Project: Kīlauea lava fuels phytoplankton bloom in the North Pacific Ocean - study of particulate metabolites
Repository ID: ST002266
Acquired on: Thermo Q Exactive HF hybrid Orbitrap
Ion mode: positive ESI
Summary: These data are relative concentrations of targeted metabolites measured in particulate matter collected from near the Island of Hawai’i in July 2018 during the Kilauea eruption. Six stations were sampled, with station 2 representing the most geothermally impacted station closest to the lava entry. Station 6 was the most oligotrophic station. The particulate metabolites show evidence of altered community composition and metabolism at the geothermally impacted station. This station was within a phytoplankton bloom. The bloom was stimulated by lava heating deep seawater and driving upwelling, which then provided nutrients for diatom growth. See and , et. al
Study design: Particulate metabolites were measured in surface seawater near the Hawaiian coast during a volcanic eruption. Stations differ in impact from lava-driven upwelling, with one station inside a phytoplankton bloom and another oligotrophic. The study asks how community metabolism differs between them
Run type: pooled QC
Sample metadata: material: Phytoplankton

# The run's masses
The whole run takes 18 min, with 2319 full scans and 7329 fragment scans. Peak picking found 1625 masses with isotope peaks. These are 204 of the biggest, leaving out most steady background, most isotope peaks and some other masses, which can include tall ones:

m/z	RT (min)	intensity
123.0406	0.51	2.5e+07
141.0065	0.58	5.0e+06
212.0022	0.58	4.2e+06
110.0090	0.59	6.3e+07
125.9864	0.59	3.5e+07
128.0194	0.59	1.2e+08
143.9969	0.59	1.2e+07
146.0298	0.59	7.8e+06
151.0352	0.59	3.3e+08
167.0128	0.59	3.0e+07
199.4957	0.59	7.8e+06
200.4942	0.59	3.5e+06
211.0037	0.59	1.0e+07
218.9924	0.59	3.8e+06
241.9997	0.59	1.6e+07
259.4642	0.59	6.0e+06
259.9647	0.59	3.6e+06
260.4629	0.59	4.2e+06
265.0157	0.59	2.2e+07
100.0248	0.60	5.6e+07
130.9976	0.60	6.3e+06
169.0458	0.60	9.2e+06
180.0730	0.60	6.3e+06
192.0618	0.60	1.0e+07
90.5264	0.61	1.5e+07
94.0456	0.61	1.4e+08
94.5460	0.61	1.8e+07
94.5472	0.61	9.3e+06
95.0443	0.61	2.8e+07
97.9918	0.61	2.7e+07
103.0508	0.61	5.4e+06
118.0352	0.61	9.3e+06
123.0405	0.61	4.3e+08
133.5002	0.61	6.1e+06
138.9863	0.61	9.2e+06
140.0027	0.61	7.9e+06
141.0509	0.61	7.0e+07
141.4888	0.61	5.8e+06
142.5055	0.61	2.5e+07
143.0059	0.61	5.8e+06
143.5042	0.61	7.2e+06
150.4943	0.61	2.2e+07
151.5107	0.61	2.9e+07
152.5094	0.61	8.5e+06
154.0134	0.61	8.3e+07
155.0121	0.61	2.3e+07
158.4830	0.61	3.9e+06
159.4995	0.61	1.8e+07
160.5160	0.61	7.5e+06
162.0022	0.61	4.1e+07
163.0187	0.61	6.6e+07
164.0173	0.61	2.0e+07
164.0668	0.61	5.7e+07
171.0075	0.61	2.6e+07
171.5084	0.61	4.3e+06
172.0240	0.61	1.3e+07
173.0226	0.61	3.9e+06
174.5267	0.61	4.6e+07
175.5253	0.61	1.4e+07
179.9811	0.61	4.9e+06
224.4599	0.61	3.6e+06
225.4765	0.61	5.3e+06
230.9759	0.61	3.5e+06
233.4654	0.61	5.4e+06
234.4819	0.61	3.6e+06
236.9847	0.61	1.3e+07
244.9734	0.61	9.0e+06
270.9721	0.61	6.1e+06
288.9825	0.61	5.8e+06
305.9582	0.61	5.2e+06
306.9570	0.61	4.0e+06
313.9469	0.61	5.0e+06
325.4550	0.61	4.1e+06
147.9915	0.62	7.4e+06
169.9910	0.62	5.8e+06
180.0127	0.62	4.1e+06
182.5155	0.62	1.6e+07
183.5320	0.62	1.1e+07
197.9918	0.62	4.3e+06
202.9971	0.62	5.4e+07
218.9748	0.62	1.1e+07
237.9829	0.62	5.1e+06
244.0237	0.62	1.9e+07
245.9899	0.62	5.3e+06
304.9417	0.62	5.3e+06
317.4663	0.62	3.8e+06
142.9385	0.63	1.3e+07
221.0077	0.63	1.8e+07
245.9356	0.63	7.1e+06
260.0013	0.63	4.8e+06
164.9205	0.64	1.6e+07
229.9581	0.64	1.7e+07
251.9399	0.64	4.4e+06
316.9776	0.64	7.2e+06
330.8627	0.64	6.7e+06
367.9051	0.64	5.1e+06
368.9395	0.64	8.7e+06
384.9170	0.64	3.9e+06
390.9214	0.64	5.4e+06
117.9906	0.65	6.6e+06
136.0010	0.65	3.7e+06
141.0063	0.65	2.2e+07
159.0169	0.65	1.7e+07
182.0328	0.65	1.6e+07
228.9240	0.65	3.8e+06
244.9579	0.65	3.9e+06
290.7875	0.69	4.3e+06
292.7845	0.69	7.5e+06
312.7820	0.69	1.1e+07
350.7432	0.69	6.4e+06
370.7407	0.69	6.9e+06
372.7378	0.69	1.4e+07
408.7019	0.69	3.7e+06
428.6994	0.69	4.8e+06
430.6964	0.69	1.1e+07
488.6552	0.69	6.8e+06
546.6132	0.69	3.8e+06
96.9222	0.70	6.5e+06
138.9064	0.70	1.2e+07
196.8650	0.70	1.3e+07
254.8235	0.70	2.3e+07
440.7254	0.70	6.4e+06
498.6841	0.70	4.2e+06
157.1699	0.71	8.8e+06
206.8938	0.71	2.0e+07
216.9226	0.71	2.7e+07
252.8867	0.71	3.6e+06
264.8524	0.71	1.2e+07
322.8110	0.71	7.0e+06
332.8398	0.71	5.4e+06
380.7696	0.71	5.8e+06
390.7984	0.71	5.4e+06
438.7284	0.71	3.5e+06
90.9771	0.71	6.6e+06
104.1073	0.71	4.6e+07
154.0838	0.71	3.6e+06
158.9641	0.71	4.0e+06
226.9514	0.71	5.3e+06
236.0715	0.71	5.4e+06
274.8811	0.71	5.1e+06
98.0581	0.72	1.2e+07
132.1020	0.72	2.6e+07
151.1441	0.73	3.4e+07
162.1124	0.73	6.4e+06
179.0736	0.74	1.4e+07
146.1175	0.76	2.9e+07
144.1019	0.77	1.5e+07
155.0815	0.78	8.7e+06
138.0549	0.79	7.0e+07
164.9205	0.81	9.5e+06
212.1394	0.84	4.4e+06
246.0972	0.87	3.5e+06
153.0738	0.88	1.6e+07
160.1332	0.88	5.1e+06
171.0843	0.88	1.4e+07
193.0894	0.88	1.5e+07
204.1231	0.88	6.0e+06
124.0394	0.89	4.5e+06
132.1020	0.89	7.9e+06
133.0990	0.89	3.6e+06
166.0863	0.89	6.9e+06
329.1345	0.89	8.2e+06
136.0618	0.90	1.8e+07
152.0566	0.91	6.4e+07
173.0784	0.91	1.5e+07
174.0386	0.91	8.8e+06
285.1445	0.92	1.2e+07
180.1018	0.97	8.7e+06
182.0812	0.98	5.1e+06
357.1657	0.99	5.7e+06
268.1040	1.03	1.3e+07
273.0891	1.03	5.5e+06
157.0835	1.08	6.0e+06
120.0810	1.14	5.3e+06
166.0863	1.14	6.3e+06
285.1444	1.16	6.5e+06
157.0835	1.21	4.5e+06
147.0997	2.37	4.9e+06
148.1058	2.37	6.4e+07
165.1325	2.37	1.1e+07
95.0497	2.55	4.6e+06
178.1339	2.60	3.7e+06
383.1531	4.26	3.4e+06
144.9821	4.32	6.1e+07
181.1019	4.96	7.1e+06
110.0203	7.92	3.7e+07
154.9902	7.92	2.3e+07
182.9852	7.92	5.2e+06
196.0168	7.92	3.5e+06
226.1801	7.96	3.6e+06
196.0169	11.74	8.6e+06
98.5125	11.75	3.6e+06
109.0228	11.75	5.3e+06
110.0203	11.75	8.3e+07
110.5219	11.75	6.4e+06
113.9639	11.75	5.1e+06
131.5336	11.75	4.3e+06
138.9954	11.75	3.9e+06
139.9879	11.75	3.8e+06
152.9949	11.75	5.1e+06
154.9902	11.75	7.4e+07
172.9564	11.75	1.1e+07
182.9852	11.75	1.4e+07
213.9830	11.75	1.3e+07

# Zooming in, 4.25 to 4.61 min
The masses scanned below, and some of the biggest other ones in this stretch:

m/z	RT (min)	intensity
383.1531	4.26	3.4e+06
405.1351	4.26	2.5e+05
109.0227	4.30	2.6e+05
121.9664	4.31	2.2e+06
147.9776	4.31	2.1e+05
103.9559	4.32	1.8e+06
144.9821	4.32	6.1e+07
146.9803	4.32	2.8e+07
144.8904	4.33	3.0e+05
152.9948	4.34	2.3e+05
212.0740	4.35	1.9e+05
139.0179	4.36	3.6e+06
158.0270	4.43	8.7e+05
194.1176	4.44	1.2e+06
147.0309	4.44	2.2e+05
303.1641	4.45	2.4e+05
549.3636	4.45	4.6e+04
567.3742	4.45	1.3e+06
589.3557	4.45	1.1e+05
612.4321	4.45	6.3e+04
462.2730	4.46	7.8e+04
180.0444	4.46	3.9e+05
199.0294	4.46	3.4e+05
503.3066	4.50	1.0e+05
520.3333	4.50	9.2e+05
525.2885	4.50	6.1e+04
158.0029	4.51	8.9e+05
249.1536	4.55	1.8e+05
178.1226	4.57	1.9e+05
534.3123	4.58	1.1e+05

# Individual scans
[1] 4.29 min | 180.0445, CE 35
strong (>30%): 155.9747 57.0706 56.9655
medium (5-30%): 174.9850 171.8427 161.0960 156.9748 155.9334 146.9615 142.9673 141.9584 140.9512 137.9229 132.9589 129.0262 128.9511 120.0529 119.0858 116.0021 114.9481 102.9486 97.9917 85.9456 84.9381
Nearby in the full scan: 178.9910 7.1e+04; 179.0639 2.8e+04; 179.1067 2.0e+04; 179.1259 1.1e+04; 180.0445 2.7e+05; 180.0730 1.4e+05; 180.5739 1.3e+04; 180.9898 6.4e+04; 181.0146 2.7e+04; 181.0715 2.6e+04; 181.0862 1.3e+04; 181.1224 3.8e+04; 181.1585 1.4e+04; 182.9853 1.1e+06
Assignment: Unassigned.

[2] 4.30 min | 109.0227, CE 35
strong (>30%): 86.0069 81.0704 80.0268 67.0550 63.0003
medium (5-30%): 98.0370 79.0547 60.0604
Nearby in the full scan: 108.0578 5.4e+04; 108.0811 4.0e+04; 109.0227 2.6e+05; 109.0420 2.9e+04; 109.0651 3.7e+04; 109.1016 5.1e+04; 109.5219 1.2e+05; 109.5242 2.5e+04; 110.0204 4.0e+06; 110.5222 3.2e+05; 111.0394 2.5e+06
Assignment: No confident match or formula. The spectrum may be mixed.

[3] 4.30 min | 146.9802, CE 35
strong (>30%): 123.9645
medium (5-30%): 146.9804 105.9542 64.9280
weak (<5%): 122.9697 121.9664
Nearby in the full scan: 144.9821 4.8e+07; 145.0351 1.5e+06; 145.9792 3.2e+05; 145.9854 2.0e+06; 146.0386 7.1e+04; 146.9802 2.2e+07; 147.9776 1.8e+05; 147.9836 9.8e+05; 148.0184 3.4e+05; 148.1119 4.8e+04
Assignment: Likely inorganic or metal-containing ion. Estimated probability 0.80.

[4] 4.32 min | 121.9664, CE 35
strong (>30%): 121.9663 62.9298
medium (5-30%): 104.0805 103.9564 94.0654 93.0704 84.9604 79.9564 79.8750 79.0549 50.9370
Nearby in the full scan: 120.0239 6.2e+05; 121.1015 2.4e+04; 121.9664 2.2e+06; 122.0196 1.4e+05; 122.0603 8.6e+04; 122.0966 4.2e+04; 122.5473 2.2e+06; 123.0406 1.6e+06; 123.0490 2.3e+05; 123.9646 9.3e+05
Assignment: No annotation. The spectrum may be mixed.

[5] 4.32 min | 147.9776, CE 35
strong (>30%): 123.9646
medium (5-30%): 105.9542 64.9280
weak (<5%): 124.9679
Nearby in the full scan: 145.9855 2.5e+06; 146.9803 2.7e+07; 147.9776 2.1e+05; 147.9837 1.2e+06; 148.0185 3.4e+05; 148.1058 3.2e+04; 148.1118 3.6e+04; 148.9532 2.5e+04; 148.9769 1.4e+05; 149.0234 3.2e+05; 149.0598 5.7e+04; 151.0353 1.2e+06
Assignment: Likely inorganic or metal-containing ion. Estimated probability 0.80. The spectrum may be mixed.

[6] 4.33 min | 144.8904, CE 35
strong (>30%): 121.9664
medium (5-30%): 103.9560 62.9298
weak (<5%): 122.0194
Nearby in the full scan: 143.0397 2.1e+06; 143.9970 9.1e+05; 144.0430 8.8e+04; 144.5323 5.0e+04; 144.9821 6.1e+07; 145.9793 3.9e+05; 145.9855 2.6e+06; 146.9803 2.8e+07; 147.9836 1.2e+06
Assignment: Likely inorganic or metal-containing ion. Estimated probability 0.80. The spectrum may be mixed.

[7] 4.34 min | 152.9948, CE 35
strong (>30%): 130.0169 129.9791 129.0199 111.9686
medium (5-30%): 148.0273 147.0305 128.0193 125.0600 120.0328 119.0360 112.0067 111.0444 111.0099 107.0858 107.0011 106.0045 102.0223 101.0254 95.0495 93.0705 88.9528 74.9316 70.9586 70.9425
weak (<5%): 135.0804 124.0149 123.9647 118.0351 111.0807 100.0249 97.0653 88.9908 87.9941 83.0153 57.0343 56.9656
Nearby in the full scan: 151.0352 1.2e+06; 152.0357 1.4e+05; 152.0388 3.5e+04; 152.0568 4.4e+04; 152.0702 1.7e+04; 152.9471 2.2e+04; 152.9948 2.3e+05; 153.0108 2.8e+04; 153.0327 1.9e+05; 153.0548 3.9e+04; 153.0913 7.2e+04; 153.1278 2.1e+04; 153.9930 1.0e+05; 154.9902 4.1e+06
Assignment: Unassigned. The spectrum may be mixed.

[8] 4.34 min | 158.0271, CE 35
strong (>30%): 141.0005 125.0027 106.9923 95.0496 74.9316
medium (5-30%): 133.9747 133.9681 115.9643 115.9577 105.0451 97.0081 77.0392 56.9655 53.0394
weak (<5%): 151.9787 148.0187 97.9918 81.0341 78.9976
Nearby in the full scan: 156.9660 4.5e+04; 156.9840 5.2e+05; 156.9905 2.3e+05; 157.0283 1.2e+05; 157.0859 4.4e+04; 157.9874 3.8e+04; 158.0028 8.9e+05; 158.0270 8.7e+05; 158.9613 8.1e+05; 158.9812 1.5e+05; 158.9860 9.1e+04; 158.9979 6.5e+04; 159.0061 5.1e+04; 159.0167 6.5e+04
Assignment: Ion formula C6H8NO2S+; adduct and structure open. Much of the strong signal is not assigned to this ion. The spectrum may be mixed.

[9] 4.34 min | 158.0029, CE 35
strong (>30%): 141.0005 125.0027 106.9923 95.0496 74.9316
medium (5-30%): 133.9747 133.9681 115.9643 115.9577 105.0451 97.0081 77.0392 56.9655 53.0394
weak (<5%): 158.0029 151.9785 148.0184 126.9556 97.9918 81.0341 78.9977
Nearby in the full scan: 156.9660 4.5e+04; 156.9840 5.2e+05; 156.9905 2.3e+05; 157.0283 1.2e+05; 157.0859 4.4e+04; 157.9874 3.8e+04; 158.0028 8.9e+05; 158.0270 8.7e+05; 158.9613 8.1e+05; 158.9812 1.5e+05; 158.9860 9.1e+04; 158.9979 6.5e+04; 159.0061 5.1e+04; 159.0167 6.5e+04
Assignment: Unknown. The spectrum may be mixed.

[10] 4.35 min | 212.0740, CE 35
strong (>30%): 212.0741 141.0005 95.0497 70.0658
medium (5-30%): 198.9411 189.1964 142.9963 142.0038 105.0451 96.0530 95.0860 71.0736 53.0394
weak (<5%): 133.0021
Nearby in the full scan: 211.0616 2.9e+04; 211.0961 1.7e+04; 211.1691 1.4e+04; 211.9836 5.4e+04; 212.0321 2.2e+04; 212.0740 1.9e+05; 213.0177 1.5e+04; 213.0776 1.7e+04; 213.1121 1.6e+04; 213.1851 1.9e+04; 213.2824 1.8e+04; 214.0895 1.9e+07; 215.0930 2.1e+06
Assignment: Tentatively 1-(benzenesulfonyl)pyrrolidine, O=S(=O)(c1ccccc1)N1CCCC1 or a related isomer (C10H13NO2S, [M+H]+). Estimated probability 0.52. Class: Benzene and substituted derivatives.
Chance of each structure for C10H13NO2S [M+H]+:
1-(benzenesulfonyl)pyrrolidine, O=S(=O)(c1ccccc1)N1CCCC1 (0.45)
something else (0.55)
Peak formulas, by exact mass:
53.0394: C4H5+
70.0658: C4H8N+
95.0497: C6H7O+
95.0860: C7H11+
141.0005: C6H5O2S+ loss of C4H9N
212.0741: C10H14NO2S+ (precursor)

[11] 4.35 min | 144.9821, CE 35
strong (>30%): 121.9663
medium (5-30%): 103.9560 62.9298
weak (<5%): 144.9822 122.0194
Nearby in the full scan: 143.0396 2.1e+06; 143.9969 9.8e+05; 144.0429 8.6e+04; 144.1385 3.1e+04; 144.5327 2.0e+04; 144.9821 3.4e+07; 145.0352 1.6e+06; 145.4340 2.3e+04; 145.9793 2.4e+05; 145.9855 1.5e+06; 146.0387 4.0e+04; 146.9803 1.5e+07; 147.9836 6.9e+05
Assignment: Likely inorganic or metal-containing ion. Estimated probability 0.80.

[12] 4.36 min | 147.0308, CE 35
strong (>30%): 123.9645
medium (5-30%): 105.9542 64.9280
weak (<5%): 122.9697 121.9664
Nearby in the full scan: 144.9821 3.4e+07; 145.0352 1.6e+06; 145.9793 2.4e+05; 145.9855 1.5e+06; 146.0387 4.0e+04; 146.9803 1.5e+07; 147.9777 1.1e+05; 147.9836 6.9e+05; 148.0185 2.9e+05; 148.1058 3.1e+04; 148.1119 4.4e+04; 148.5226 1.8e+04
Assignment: Likely inorganic or metal-containing ion. Estimated probability 0.80. The spectrum may be mixed.

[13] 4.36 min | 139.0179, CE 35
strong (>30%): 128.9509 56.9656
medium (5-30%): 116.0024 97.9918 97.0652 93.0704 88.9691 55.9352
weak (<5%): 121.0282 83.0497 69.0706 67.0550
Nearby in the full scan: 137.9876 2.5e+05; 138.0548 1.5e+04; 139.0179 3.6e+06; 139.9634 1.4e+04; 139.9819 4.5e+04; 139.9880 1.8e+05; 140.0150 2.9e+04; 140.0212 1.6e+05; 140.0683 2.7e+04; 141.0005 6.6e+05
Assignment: Likely inorganic or metal-containing ion. A better scan would help confirm this. Estimated probability 0.78.

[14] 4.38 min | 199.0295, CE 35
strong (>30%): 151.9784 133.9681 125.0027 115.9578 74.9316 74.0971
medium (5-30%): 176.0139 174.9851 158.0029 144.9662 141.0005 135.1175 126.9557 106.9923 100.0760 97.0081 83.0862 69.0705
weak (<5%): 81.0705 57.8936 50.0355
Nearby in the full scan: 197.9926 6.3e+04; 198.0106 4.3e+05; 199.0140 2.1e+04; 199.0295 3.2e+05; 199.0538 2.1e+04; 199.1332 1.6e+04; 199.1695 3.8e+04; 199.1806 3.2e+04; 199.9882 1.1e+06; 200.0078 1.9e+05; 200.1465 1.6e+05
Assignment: Not annotated.

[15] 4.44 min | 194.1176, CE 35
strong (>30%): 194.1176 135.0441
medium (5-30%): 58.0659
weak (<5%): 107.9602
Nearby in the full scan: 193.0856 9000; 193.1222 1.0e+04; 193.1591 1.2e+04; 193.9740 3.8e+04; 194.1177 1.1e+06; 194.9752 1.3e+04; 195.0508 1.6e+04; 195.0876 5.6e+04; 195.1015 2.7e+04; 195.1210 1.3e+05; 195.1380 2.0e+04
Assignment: Ion formula C11H16NO2+; adduct and structure open. Estimated probability 0.98.
Chance of each structure for C11H15NO2 [M+H]+:
1,3-Benzodioxolylbutanamine, CCC(N)Cc1ccc2c(c1)OCO2 (0.12)
3-[[ethyl(methyl)amino]methyl]benzoic acid, CCN(C)Cc1cccc(C(=O)O)c1 (0.05)
something else (0.83)
Peak formulas, by exact mass:
58.0659: C3H8N+
135.0441: C8H7O2+ loss of C3H9N
194.1176: C11H16NO2+ (precursor)

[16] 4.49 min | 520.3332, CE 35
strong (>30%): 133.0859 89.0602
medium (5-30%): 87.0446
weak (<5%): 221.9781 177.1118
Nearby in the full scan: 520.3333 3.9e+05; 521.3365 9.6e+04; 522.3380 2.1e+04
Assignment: [M+NH4]+ of C22H46O12. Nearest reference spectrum undecaethylene glycol, OCCOCCOCCOCCOCCOCCOCCOCCOCCOCCOCCO; the fit is partial, so an isomer is as likely. Class: Organic oxygen compounds > Organooxygen compounds.
Peak formulas, by exact mass:
87.0446: C4H7O2+
89.0602: C4H9O2+
133.0859: C6H13O3+
177.1118: C8H17O4+

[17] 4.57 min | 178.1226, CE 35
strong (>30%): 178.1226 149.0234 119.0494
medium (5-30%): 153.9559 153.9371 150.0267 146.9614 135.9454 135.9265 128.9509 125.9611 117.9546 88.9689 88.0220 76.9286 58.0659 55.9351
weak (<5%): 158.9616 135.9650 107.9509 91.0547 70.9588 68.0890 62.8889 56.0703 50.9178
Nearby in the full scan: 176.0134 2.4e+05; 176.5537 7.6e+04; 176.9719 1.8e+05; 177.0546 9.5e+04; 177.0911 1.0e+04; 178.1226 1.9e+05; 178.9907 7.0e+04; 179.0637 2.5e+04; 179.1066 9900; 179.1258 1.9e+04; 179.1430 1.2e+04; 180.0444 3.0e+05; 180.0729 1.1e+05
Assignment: Ion formula probably C11H16NO+. Much of the strong signal is not assigned to this ion.

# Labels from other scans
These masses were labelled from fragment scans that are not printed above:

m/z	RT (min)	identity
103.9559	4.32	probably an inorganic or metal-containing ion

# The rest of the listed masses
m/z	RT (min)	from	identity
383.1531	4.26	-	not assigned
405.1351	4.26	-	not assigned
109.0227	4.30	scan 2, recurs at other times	not assigned (perhaps background, or a peak's tail)
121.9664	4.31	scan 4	not assigned
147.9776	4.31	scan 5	probably an inorganic or metal-containing ion
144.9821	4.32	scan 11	probably an inorganic or metal-containing ion
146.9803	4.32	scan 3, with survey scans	probably an isotope peak of 144.9821
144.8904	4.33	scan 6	probably an inorganic or metal-containing ion
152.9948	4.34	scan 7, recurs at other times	not assigned (perhaps background, or a peak's tail)
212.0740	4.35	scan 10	tentatively 1-(benzenesulfonyl)pyrrolidine or an isomer, C10H13NO2S [M+H]+
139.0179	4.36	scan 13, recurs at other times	probably an inorganic or metal-containing ion (perhaps background, or a peak's tail)
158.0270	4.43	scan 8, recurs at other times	probably C6H8NO2S+ (the spectrum may be mixed) (perhaps background, or a peak's tail)
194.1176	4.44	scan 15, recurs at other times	C11H16NO2+ (perhaps background, or a peak's tail)
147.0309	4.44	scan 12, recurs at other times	probably an inorganic or metal-containing ion (perhaps background, or a peak's tail)
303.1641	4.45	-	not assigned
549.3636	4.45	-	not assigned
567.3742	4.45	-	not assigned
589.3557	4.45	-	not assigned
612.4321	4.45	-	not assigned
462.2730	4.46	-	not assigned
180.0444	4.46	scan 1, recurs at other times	not assigned (perhaps background, or a peak's tail)
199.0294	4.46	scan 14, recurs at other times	not assigned (perhaps background, or a peak's tail)
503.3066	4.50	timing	probably [M+H]+ of the molecule that gives 520.3333 (tentatively undecaethylene glycol or an isomer), usually a lab contaminant
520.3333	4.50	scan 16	tentatively undecaethylene glycol or an isomer, C22H46O12 [M+NH4]+, usually a lab contaminant
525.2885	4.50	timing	probably [M+Na]+ of the molecule that gives 520.3333 (tentatively undecaethylene glycol or an isomer), usually a lab contaminant
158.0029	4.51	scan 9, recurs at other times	not assigned (perhaps background, or a peak's tail)
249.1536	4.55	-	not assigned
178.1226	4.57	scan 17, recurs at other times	tentatively C11H16NO+ (the spectrum may be mixed) (perhaps background, or a peak's tail)
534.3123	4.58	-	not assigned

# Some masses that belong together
- At 4.50 min, 3 masses probably come from one molecule, tentatively undecaethylene glycol or an isomer (C22H46O12), usually a lab contaminant: 520.3333 [M+NH4]+, 503.3066 [M+H]+ and 525.2885 [M+Na]+.